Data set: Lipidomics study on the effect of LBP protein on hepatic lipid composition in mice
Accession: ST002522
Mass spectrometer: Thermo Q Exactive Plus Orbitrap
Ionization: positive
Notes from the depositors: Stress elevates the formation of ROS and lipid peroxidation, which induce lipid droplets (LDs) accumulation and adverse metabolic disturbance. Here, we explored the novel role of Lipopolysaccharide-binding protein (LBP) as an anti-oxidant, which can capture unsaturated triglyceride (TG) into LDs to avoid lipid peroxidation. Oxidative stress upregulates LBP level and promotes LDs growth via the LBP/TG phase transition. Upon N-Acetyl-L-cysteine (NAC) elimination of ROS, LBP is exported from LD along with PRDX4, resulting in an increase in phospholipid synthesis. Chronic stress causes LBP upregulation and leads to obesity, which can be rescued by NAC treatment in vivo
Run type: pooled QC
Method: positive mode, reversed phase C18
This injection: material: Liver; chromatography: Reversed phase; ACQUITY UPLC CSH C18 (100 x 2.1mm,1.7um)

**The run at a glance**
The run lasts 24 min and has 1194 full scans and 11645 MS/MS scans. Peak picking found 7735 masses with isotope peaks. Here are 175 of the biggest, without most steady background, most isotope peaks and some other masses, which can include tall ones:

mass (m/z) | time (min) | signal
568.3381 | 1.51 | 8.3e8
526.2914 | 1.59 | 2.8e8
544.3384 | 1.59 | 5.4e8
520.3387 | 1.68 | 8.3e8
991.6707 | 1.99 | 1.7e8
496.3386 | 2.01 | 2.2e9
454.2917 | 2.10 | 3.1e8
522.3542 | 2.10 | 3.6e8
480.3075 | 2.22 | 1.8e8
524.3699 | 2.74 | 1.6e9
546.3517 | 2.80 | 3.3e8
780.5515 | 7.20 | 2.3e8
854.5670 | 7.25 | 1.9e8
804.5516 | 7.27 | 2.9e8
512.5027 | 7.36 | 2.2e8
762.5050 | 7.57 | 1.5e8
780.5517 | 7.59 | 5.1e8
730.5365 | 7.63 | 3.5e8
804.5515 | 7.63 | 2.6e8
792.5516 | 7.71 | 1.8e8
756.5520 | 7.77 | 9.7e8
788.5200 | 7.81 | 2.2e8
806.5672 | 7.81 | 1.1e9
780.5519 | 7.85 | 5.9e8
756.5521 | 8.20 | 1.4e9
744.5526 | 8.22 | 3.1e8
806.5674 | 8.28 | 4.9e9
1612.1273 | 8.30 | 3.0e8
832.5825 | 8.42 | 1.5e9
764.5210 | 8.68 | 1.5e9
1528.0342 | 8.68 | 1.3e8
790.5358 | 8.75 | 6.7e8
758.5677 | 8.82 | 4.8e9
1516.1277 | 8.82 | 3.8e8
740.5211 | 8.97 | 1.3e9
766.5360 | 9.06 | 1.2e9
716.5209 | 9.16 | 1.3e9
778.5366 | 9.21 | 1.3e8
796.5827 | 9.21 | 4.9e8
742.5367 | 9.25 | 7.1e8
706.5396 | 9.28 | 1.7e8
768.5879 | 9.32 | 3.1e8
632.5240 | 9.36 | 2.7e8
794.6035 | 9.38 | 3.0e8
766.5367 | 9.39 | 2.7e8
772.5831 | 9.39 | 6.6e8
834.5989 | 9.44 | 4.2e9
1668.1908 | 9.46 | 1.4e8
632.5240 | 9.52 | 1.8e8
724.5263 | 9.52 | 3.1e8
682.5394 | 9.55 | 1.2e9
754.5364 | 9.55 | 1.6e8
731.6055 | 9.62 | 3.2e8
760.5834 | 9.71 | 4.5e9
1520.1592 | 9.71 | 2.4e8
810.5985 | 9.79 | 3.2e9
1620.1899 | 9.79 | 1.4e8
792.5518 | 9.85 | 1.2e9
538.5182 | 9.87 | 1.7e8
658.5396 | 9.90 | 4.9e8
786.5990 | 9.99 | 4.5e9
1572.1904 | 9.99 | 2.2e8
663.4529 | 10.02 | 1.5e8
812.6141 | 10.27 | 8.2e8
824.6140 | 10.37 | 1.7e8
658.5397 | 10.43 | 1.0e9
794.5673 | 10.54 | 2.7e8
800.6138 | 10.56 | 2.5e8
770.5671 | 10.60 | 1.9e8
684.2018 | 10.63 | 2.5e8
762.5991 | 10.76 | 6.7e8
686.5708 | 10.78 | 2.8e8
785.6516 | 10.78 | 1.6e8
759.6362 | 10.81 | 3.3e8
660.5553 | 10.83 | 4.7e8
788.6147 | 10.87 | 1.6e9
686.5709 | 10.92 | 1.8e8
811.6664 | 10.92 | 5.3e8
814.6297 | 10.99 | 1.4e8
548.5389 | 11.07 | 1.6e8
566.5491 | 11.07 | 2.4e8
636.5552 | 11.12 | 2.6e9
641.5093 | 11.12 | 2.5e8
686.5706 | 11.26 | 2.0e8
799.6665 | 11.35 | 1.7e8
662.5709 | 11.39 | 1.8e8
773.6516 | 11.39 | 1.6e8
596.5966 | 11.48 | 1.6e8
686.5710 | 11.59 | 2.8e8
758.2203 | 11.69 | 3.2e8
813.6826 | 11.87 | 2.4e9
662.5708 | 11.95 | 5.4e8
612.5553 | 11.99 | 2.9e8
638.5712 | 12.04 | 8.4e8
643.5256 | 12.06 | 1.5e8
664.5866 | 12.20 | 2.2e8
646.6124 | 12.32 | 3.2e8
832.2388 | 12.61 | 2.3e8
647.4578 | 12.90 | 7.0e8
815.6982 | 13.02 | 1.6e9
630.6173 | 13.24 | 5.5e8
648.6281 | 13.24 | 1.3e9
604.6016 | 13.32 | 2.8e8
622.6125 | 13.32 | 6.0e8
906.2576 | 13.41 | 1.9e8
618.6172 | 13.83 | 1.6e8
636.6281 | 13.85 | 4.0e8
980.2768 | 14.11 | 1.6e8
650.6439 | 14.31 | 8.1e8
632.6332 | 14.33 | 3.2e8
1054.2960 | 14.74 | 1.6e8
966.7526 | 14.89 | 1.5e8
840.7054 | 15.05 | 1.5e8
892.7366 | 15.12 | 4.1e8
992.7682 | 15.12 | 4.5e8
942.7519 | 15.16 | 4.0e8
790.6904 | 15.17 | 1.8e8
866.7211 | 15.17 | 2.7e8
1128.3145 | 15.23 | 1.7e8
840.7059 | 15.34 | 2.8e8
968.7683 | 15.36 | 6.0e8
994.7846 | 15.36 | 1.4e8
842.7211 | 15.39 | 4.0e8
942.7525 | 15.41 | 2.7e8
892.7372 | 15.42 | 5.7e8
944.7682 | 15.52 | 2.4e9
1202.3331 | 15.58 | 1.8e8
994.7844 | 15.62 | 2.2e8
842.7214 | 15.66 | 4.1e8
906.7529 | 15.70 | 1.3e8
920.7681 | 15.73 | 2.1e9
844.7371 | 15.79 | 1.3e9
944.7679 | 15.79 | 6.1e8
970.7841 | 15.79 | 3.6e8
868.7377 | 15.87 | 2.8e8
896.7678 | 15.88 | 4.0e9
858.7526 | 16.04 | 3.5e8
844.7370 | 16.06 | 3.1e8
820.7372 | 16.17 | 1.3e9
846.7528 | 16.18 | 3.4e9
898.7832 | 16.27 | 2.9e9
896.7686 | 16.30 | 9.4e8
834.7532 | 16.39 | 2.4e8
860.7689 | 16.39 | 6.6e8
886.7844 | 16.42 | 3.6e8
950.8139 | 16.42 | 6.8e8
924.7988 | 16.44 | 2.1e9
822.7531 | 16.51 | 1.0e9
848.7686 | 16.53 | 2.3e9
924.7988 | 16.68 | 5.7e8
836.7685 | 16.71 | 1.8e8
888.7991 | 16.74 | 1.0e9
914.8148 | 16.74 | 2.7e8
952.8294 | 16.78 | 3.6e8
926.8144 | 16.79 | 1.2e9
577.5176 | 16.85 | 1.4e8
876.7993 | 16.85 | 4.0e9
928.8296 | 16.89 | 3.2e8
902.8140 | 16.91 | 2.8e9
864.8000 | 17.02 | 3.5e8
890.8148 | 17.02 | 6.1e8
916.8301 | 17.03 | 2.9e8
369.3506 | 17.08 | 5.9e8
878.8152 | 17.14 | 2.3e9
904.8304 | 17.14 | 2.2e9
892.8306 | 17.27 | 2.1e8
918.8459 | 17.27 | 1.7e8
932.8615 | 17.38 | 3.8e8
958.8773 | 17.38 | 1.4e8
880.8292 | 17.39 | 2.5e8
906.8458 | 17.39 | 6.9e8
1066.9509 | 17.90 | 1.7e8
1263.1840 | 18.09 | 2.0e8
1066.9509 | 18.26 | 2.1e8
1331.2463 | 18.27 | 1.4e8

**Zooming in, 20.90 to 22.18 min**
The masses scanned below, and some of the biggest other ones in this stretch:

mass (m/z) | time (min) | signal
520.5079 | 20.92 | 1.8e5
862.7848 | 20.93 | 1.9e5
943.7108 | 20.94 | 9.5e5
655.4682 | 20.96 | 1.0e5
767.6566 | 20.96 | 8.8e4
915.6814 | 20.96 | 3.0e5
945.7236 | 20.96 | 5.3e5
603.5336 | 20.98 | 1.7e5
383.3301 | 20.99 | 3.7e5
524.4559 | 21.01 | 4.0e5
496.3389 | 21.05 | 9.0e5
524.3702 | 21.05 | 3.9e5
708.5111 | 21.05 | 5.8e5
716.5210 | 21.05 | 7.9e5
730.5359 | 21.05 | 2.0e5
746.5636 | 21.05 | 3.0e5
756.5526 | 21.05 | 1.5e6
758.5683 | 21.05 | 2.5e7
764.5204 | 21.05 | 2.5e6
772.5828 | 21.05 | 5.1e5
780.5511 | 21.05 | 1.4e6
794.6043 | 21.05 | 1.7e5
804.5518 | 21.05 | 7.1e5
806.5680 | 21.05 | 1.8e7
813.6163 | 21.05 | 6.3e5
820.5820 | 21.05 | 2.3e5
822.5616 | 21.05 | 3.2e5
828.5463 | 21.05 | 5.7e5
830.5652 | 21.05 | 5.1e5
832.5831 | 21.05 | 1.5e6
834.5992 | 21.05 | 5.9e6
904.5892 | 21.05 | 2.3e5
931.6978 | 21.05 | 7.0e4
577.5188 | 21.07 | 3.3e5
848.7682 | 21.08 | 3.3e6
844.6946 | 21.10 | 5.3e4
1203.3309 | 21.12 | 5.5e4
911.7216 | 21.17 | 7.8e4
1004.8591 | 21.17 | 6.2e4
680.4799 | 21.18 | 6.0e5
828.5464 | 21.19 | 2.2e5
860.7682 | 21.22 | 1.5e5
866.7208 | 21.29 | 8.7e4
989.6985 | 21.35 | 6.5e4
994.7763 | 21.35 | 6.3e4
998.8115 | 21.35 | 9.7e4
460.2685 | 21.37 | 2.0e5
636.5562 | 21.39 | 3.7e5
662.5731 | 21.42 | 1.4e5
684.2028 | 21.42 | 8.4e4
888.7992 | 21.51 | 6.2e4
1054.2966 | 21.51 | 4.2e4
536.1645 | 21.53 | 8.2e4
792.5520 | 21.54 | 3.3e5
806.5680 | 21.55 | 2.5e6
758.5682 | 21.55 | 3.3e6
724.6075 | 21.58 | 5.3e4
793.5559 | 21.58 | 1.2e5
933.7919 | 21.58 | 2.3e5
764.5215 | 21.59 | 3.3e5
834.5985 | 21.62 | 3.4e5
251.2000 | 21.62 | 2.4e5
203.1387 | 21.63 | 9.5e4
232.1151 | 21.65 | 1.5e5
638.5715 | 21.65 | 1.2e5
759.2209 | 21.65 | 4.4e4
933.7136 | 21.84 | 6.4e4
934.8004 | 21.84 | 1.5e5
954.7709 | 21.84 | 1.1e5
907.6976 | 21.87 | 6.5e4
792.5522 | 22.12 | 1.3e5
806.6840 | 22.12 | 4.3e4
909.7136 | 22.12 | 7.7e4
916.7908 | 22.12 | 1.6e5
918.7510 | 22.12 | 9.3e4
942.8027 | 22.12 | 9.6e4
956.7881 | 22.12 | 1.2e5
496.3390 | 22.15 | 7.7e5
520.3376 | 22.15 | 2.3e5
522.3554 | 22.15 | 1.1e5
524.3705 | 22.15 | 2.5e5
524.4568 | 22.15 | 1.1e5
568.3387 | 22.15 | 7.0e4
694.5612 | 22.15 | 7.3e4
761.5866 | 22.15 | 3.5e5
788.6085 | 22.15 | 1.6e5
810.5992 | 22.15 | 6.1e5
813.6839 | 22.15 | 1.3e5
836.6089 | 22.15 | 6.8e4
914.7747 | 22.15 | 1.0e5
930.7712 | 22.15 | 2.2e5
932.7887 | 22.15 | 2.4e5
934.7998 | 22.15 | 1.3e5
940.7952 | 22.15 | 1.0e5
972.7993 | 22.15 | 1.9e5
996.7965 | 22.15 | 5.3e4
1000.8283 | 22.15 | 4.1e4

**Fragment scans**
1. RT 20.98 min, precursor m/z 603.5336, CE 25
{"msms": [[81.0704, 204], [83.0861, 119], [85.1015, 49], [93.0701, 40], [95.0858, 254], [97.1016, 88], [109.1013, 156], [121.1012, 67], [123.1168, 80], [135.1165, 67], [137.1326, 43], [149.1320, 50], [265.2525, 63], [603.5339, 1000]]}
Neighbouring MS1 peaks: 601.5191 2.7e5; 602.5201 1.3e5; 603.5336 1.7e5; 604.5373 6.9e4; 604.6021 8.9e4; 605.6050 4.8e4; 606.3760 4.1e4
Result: Ion formula C39H71O4+; adduct and structure open.
Peak assignments:
81.0704: C6H9+
83.0861: C6H11+
85.1015: C6H13+
93.0701: C7H9+
95.0858: C7H11+
97.1016: C7H13+
109.1013: C8H13+
121.1012: C9H13+
123.1168: C9H15+
135.1165: C10H15+
137.1326: C10H17+
149.1320: C11H17+
265.2525: C18H33O+
603.5339: C39H71O4+ precursor

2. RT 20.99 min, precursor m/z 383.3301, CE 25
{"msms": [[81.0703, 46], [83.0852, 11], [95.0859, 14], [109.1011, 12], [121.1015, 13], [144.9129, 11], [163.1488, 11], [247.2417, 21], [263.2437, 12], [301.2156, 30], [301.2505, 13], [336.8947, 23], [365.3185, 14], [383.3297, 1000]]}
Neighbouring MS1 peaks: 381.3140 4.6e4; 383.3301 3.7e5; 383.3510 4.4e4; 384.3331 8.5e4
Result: Ion formula C27H43O+; adduct and structure open. Class: Steroids and steroid derivatives.
Peak assignments:
81.0703: C6H9+
83.0852: C6H11+
95.0859: C7H11+
109.1011: C8H13+
121.1015: C9H13+
163.1488: C12H19+
247.2417: C18H31+ (C9H12O lost)
383.3297: C27H43O+ precursor
Possible structures (probability):
3,5-cholestadien-7-one, CC(C)CCCC(C)C1CCC2C3C(=O)C=C4C=CCCC4(C)C3CCC12C as [M+H]+ 28%
7-Oxocholesterol, CC(C)CCCC(C)C1CCC2C3C(=O)C=C4CC(O)CCC4(C)C3CCC12C as [M+H-H2O]+ 13%
CC(C)CCCC(C)C1CCC2C3C(C=O)=C4C=CCCC4(C)C3CCC12C as [M+H]+ 7%
CC1=C(C#CC2=CCCC3(C)C2CCC3C(C)CCCC(C)C)CC(O)CC1 as [M+H]+ 5%
CC(C)CCCC(C)C1CCC2C3CC(=O)C4=CC=CCC4(C)C3CCC12C as [M+H]+ 3%
something else 44%

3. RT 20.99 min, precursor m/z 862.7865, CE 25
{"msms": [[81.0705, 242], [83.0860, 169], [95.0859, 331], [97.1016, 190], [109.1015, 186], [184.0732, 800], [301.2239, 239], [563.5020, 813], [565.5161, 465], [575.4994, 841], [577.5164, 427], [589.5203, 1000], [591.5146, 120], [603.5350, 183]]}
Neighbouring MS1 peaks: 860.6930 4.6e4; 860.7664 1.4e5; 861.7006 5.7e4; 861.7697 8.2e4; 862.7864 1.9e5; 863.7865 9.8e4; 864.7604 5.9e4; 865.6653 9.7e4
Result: Lipid: TG 51:2 (C54H100O6, [M+NH4]+). Sum composition; the individual chains are not resolved.
Peak assignments:
81.0705: C6H9+
83.0860: C6H11+
95.0859: C7H11+
97.1016: C7H13+
109.1015: C8H13+
563.5020: C36H67O4+
589.5203: C38H69O4+
603.5350: C39H71O4+

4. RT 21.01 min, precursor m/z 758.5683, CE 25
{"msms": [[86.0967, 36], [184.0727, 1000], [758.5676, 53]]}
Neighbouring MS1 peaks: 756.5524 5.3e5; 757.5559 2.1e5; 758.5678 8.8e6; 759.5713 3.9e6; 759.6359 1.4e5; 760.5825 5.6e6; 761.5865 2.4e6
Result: Lipid PC 34:2 (C42H80NO8P, [M+H]+); chains and positions are not fixed.
Peak assignments:
184.0727: C5H15NO4P+
758.5676: C42H81NO8P+ precursor

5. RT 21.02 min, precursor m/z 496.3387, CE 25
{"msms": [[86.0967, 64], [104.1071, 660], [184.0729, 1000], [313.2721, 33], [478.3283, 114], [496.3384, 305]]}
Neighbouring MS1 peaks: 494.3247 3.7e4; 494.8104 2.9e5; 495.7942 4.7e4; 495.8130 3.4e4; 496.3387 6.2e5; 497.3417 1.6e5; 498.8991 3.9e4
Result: lysophosphatidylcholine; LPC 16:0; C24H50NO7P; [M+H]+.
Peak assignments:
86.0967: C5H12N+
104.1071: C5H14NO+
184.0729: C5H15NO4P+
478.3283: C24H49NO6P+ (H2O lost)
496.3384: C24H51NO7P+ precursor

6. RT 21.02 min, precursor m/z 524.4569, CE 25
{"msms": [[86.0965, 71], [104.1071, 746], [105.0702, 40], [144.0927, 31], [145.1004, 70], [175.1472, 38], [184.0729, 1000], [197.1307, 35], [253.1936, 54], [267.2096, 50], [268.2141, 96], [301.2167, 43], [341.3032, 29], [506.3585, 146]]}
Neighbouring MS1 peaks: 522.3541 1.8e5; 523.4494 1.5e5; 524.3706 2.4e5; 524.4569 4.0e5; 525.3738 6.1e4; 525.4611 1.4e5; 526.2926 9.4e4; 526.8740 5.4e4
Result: By mass alone: 104.1071 C5H14NO+, 86.0965 C5H12N+. Often a marker: 104.1071 (choline); isomers are possible.

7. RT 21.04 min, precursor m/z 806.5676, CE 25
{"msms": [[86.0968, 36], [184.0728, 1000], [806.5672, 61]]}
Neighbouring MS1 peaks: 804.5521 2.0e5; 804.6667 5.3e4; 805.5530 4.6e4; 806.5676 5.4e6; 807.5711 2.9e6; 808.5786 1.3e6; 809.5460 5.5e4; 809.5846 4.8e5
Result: Lipid PC 38:6 (C46H80NO8P, [M+H]+); chains and positions are not fixed.
Peak assignments:
184.0728: C5H15NO4P+
806.5672: C46H81NO8P+ precursor

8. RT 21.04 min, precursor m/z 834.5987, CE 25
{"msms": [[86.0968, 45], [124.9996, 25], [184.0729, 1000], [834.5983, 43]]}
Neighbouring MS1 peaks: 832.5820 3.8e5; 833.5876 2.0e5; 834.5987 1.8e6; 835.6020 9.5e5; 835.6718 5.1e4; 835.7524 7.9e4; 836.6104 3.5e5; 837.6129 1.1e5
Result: Ion C48H85NO8P+, likely [M+H]+ of C48H84NO8P; structure open. Class: Glycerophospholipids.
Peak assignments:
86.0968: C5H12N+
184.0729: C5H15NO4P+
834.5983: C48H85NO8P+ precursor

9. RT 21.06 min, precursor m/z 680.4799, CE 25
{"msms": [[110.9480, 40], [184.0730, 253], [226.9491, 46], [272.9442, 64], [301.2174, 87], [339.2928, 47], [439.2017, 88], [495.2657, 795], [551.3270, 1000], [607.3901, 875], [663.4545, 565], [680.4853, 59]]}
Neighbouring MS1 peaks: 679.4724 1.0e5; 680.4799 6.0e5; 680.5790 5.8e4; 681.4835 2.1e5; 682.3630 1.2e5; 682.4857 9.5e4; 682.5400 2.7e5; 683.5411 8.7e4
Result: Ion formula C42H67NO4P+; adduct and structure open. Class: Organic phosphoric acids and derivatives.
Peak assignments:
184.0730: C5H15NO4P+
495.2657: C30H40O4P+ (C12H27N lost)
551.3270: C34H48O4P+ (C8H19N lost)
607.3901: C38H56O4P+ (C4H11N lost)
663.4545: C42H64O4P+ (NH3 lost)
680.4853: C42H67NO4P+ precursor

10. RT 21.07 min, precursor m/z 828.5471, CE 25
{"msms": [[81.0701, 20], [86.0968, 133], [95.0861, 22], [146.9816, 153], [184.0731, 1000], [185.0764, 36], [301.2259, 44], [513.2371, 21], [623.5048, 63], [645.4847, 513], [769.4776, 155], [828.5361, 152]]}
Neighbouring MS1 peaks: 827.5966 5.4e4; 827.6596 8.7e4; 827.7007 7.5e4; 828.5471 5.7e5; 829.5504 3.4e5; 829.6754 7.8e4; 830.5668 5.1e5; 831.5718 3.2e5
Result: Tentative composition C46H80NNaO8P+.
Peak assignments:
86.0968: C5H12N+
146.9816: C2H5NaO4P+
769.4776: C43H71NaO8P+ (C3H9N lost)

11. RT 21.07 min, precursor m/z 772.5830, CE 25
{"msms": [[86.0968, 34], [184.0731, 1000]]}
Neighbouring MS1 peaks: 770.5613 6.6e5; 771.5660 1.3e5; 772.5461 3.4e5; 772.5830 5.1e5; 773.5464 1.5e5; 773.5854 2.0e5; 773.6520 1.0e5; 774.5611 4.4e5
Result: Ion formula C43H83NO8P+; adduct and structure open.
Peak assignments:
184.0731: C5H15NO4P+

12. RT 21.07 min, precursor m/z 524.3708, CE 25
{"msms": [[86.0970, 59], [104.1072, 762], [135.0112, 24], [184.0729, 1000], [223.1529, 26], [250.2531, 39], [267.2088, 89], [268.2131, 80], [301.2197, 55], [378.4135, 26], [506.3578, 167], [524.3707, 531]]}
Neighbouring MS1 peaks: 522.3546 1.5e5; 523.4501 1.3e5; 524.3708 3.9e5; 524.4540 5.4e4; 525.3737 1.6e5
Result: Level 3: LPC 18:0 | C26H54NO7P | [M+H]+. Branching and the place of the chain on the backbone are not determined.
Peak assignments:
86.0970: C5H12N+
104.1072: C5H14NO+
184.0729: C5H15NO4P+
267.2088: C13H32O3P+
524.3707: C26H55NO7P+ precursor

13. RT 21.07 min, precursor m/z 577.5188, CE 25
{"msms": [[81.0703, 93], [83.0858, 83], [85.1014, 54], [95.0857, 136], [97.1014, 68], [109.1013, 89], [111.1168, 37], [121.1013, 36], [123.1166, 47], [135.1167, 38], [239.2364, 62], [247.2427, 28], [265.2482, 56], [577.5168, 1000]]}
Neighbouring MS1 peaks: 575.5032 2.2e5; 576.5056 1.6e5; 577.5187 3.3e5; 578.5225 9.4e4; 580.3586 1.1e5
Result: Ion formula C37H69O4+; adduct and structure open. Class: Glycerolipids.
Peak assignments:
81.0703: C6H9+
83.0858: C6H11+
85.1014: C6H13+
95.0857: C7H11+
97.1014: C7H13+
109.1013: C8H13+
111.1168: C8H15+
121.1013: C9H13+
123.1166: C9H15+
135.1167: C10H15+
239.2364: C16H31O+
247.2427: C18H31+
577.5168: C37H69O4+ precursor

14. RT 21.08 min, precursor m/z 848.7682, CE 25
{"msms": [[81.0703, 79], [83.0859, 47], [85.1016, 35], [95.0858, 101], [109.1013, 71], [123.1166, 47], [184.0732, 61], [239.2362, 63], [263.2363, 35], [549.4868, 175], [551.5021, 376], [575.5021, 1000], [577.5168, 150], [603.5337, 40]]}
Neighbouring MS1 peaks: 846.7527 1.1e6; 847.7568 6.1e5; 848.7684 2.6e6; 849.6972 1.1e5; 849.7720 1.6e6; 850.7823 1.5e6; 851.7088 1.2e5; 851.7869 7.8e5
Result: Level 3: TG 50:2 | C53H98O6 | [M+NH4]+. Only the total of carbons and double bonds is known.
Peak assignments:
81.0703: C6H9+
83.0859: C6H11+
95.0858: C7H11+
109.1013: C8H13+
123.1166: C9H15+
549.4868: C35H65O4+
551.5021: C35H67O4+
575.5021: C37H67O4+
603.5337: C39H71O4+

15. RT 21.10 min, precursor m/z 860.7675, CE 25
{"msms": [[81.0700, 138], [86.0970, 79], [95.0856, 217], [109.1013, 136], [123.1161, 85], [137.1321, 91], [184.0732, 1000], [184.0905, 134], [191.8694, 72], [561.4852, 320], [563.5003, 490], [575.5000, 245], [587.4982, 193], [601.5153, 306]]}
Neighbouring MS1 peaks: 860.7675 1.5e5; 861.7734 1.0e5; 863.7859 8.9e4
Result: By mass alone: 137.1321 C10H17+, 109.1013 C8H13+, 95.0856 C7H11+, 86.0970 C5H12N+, 81.0700 C6H9+.

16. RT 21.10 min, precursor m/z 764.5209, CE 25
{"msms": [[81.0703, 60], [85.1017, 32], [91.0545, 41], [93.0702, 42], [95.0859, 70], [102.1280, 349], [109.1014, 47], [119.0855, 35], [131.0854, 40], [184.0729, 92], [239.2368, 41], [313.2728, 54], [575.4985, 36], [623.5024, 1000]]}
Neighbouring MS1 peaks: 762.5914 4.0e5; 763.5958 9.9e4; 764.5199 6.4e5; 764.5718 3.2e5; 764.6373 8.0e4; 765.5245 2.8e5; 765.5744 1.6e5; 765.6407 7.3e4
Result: Ion formula C43H75NO8P+; adduct and structure open.

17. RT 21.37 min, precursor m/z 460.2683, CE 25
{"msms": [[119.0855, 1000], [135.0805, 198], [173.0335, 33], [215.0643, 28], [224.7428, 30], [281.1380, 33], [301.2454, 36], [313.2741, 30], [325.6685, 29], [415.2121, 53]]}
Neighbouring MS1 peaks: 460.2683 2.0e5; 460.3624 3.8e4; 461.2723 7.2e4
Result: By mass alone: 135.0805 C9H11O+, 119.0855 C9H11+.

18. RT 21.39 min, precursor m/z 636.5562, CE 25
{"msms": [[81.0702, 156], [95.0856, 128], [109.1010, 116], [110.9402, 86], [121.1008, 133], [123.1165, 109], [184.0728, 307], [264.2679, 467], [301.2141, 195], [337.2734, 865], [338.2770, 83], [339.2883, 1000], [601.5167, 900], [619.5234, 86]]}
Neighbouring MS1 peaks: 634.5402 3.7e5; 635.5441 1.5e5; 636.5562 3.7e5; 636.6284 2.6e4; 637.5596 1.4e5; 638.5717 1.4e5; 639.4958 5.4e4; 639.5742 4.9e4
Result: Level 4: C39H74NO5+.
Peak assignments:
81.0702: C6H9+
95.0856: C7H11+
109.1010: C8H13+
121.1008: C9H13+
123.1165: C9H15+
264.2679: C18H34N+
337.2734: C21H37O3+

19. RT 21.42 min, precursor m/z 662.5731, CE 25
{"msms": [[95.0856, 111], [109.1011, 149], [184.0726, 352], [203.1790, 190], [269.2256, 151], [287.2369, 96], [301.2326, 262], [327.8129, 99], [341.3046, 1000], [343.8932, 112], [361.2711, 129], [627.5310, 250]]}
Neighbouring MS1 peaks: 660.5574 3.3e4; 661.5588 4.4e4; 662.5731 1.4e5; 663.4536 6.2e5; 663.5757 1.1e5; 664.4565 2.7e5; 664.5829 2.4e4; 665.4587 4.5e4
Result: By mass alone: 109.1011 C8H13+, 95.0856 C7H11+.

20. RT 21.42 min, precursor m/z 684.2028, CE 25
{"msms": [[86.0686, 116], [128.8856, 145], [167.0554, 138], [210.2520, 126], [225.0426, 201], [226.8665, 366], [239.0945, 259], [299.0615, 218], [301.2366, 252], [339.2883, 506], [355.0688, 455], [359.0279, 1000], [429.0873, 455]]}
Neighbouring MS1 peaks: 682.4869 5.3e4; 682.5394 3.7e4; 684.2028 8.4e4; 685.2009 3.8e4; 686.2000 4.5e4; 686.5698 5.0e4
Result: Reads as siloxane background ion.

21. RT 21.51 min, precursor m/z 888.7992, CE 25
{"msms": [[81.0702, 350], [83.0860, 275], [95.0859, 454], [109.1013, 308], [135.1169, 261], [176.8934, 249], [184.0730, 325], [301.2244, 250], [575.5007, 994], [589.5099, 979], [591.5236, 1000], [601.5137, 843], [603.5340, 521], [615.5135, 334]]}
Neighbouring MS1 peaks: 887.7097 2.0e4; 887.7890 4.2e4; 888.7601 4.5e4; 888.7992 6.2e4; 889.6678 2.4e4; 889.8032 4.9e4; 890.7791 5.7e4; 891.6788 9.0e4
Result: Level 4: C56H106NO6+.
Peak assignments:
81.0702: C6H9+
83.0860: C6H11+
95.0859: C7H11+
109.1013: C8H13+
135.1169: C10H15+
589.5099: C37H67NO4+•
591.5236: C37H69NO4+•
603.5340: C39H71O4+

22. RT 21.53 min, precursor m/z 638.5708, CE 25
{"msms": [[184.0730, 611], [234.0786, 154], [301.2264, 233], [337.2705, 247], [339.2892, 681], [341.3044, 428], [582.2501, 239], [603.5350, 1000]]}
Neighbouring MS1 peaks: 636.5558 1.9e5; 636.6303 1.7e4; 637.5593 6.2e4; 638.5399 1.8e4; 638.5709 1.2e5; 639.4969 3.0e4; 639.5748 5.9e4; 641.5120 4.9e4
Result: Formula only (level 4): ion C39H76NO5+; adduct uncertain.
Peak assignments:
339.2892: C21H39O3+
341.3044: C21H41O3+
603.5350: C39H71O4+ (H2O + NH3 lost)

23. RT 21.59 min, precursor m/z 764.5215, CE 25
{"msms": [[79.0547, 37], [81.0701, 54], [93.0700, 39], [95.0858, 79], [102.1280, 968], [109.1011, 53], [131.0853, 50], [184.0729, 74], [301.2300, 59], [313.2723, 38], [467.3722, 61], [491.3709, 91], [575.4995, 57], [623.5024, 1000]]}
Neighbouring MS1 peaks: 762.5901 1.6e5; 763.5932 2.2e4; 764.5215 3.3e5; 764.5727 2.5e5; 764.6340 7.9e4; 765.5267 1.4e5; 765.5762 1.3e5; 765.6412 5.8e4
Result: Ion formula C43H75NO8P+; adduct and structure open. The spectrum may be mixed.

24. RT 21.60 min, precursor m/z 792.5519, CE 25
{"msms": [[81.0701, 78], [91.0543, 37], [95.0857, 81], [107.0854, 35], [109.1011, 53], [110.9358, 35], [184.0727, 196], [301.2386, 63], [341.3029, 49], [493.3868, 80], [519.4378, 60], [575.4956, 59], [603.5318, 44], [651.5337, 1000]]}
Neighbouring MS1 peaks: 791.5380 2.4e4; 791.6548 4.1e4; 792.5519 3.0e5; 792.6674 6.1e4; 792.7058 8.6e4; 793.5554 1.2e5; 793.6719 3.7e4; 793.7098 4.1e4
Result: Ion formula C45H79NO8P+; adduct and structure open.

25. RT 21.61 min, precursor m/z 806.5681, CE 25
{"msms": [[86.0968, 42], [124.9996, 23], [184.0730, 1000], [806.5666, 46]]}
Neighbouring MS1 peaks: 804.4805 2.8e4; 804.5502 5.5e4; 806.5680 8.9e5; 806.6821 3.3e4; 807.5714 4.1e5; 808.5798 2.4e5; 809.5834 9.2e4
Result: Lipid PC 38:6 (C46H80NO8P, [M+H]+); chains and positions are not fixed.
Peak assignments:
86.0968: C5H12N+
184.0730: C5H15NO4P+
806.5666: C46H81NO8P+ precursor

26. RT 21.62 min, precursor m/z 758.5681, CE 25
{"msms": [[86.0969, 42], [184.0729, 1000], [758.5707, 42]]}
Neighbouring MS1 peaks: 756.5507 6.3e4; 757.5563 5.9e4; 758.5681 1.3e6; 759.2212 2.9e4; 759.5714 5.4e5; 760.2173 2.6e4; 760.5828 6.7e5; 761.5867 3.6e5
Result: Lipid PC 34:2 (C42H80NO8P, [M+H]+); chains and positions are not fixed.
Peak assignments:
86.0969: C5H12N+
184.0729: C5H15NO4P+
758.5707: C42H81NO8P+ precursor

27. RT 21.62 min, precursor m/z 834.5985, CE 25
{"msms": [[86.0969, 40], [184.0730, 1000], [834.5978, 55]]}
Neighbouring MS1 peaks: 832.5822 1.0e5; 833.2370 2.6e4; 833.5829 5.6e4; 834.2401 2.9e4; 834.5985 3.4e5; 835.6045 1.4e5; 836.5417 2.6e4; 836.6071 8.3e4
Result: Ion C48H85NO8P+, likely [M+H]+ of C48H84NO8P; structure open. Class: Glycerophospholipids.
Peak assignments:
184.0730: C5H15NO4P+
834.5978: C48H85NO8P+ precursor

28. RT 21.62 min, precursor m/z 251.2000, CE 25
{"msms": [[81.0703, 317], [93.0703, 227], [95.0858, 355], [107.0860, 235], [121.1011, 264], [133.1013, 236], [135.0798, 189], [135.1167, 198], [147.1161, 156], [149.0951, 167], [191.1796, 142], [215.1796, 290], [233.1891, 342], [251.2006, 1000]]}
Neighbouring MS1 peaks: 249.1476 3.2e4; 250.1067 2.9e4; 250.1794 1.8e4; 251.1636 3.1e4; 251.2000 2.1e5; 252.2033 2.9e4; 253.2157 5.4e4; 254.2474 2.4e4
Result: Ion formula C16H27O2+; adduct and structure open.
Peak assignments:
81.0703: C6H9+ (C10H18O2 lost)
93.0703: C7H9+ (C9H18O2 lost)
95.0858: C7H11+ (C9H16O2 lost)
107.0860: C8H11+ (C8H16O2 lost)
121.1011: C9H13+ (C7H14O2 lost)
133.1013: C10H13+ (C6H14O2 lost)
135.0798: C9H11O+ (C7H16O lost)
135.1167: C10H15+ (C6H12O2 lost)
147.1161: C11H15+ (C5H12O2 lost)
191.1796: C14H23+ (C2H4O2 lost)
215.1796: C16H23+ (2 H2O lost)
251.2006: C16H27O2+ precursor
Possible structures for C16H26O2 [M+H]+ (probability):
Sclareolide, CC1(C)CCCC2(C)C1CCC1(C)OC(=O)CC12 10%
something else 90%

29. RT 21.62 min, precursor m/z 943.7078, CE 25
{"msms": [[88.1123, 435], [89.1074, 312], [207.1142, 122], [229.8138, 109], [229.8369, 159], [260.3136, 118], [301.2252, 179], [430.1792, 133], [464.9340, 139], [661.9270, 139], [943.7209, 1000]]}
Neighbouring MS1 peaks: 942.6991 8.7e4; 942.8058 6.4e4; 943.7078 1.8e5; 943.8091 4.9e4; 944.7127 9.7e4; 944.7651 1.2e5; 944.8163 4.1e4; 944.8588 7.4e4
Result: By mass alone: 89.1074 C4H13N2+, 88.1123 C5H14N+.

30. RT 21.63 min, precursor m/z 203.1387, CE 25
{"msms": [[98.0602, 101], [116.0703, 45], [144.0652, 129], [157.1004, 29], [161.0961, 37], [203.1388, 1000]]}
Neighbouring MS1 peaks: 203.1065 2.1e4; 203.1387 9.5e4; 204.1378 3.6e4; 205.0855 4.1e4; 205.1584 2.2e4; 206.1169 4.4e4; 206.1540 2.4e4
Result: Ion formula C9H19N2O3+; adduct and structure open.
Peak assignments:
98.0602: C5H8NO+ (C4H11NO2 lost)
116.0703: C5H10NO2+ (C4H9NO lost)
144.0652: C6H10NO3+ (C3H9N lost)
203.1388: C9H19N2O3+ precursor
Possible structures for C9H19N2O3 [M]+ (probability):
C[N+](C)(C)CCCC(=O)NCC(=O)O (in silico) 5%
C[N+](C)(C)CC(=O)NCCCC(=O)O (in silico) 4%
CC(NC(=O)CC[N+](C)(C)C)C(=O)O (in silico) 3%
something else 88%

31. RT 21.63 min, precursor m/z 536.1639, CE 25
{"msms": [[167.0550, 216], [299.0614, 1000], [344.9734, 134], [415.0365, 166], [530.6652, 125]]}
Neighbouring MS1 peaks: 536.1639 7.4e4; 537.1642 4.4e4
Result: Reads as siloxane background ion.

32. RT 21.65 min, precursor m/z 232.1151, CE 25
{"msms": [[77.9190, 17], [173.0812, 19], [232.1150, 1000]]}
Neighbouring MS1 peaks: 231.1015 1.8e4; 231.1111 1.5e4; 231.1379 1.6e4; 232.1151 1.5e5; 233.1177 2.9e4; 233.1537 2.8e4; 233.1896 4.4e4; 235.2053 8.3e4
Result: [M+Na]+ of C8H19NO5, probably bis-tris, OCCN(CCO)C(CO)(CO)CO. This ion alone may not settle the call.
Peak assignments:
173.0812: C8H13O4+
232.1150: C8H19NNaO5+ precursor

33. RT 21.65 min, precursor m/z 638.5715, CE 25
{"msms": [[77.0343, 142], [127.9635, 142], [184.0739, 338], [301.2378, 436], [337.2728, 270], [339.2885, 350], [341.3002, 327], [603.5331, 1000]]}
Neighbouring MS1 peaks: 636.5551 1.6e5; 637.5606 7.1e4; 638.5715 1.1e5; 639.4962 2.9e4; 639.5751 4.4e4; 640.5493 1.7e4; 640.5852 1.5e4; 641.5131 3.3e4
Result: diacylglycerol; DG 36:2; C39H72O5; [M+NH4]+. Only the total of carbons and double bonds is known.
Peak assignments:
301.2378: C17H33O4+
337.2728: C21H37O3+
339.2885: C21H39O3+
603.5331: C39H71O4+ (H2O + NH3 lost)

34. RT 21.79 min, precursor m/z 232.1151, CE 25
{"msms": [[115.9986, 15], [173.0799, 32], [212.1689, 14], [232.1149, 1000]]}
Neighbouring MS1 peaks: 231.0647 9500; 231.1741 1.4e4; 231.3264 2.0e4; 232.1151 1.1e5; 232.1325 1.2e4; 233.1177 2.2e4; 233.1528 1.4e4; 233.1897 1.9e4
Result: Tentative composition C8H19NNaO5+. This ion alone may not settle the call.

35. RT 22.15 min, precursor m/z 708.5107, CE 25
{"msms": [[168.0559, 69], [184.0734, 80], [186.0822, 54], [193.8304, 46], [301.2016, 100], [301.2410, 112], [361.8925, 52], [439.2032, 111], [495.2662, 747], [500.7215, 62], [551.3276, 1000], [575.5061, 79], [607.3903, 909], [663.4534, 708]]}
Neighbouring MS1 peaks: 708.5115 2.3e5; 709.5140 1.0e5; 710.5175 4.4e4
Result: Mass differences fit C2H7N to 663.4534. By mass alone: 168.0559 C10H6N3+.

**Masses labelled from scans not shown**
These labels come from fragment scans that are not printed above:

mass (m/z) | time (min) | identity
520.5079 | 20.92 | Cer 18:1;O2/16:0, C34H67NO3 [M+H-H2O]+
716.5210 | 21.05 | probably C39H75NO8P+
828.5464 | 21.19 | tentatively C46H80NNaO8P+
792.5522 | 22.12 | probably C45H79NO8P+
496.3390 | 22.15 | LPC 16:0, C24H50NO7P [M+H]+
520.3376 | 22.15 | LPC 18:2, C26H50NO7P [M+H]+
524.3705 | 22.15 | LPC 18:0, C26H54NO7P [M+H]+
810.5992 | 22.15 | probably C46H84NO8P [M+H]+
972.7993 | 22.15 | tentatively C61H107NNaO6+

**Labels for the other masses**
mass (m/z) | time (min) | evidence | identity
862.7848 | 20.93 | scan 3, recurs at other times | TG 51:2, C54H100O6 [M+NH4]+ (perhaps background, or a peak's tail)
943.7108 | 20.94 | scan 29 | not assigned
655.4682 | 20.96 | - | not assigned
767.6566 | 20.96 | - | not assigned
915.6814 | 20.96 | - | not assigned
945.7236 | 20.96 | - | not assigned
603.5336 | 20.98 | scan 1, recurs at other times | C39H71O4+ (perhaps background, or a peak's tail)
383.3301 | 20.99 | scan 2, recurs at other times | C27H43O+ (perhaps background, or a peak's tail)
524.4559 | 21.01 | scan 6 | not assigned
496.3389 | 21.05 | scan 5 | LPC 16:0, C24H50NO7P [M+H]+
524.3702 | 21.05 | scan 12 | LPC 18:0, C26H54NO7P [M+H]+
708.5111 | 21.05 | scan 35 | not assigned
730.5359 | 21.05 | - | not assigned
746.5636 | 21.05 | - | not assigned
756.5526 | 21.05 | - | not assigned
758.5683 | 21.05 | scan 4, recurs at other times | PC 34:2, C42H80NO8P [M+H]+ (perhaps background, or a peak's tail)
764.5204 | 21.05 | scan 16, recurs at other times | probably C43H75NO8P+ (perhaps background, or a peak's tail)
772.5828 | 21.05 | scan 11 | C43H83NO8P+
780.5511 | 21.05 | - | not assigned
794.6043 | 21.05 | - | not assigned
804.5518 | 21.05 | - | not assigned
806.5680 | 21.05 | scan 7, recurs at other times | PC 38:6, C46H80NO8P [M+H]+ (perhaps background, or a peak's tail)
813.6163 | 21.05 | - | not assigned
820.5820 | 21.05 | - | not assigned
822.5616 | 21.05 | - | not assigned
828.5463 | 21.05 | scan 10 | tentatively C46H80NNaO8P+
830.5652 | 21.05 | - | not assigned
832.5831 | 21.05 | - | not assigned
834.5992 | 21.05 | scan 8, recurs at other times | probably C48H84NO8P [M+H]+ (perhaps background, or a peak's tail)
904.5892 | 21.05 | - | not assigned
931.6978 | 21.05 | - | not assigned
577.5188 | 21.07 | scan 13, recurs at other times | C37H69O4+ (perhaps background, or a peak's tail)
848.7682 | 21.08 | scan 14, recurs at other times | TG 50:2, C53H98O6 [M+NH4]+ (perhaps background, or a peak's tail)
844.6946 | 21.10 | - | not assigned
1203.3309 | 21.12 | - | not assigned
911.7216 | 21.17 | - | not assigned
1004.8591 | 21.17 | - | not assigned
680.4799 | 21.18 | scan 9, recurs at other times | C42H67NO4P+ (perhaps background, or a peak's tail)
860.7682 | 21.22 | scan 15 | not assigned
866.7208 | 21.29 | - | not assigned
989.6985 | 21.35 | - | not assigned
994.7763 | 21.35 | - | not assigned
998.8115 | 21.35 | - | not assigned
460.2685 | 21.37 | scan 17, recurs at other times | not assigned (perhaps background, or a peak's tail)
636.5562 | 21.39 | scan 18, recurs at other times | C39H74NO5+ (perhaps background, or a peak's tail)
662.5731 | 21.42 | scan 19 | not assigned
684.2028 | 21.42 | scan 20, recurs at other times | probably a siloxane background ion (perhaps background, or a peak's tail)
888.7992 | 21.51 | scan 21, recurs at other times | C56H106NO6+ (perhaps background, or a peak's tail)
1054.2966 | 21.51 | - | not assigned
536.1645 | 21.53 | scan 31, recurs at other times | probably a siloxane background ion (perhaps background, or a peak's tail)
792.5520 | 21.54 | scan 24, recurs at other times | probably C45H79NO8P+ (perhaps background, or a peak's tail)
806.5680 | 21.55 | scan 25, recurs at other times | PC 38:6, C46H80NO8P [M+H]+ (perhaps background, or a peak's tail)
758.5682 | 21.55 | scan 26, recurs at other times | PC 34:2, C42H80NO8P [M+H]+ (perhaps background, or a peak's tail)
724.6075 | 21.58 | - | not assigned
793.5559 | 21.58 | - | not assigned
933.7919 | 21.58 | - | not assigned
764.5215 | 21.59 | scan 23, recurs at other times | probably C43H75NO8P+ (the spectrum may be mixed) (perhaps background, or a peak's tail)
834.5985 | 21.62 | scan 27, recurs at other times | probably C48H84NO8P [M+H]+ (perhaps background, or a peak's tail)
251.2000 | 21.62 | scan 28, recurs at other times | C16H27O2+ (perhaps background, or a peak's tail)
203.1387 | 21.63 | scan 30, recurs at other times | C9H19N2O3+ (perhaps background, or a peak's tail)
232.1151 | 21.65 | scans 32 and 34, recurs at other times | likely bis-tris, C8H19NO5 [M+Na]+, usually a lab contaminant (perhaps background, or a peak's tail)
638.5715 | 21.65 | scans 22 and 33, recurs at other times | DG 36:2, C39H72O5 [M+NH4]+ (perhaps background, or a peak's tail)
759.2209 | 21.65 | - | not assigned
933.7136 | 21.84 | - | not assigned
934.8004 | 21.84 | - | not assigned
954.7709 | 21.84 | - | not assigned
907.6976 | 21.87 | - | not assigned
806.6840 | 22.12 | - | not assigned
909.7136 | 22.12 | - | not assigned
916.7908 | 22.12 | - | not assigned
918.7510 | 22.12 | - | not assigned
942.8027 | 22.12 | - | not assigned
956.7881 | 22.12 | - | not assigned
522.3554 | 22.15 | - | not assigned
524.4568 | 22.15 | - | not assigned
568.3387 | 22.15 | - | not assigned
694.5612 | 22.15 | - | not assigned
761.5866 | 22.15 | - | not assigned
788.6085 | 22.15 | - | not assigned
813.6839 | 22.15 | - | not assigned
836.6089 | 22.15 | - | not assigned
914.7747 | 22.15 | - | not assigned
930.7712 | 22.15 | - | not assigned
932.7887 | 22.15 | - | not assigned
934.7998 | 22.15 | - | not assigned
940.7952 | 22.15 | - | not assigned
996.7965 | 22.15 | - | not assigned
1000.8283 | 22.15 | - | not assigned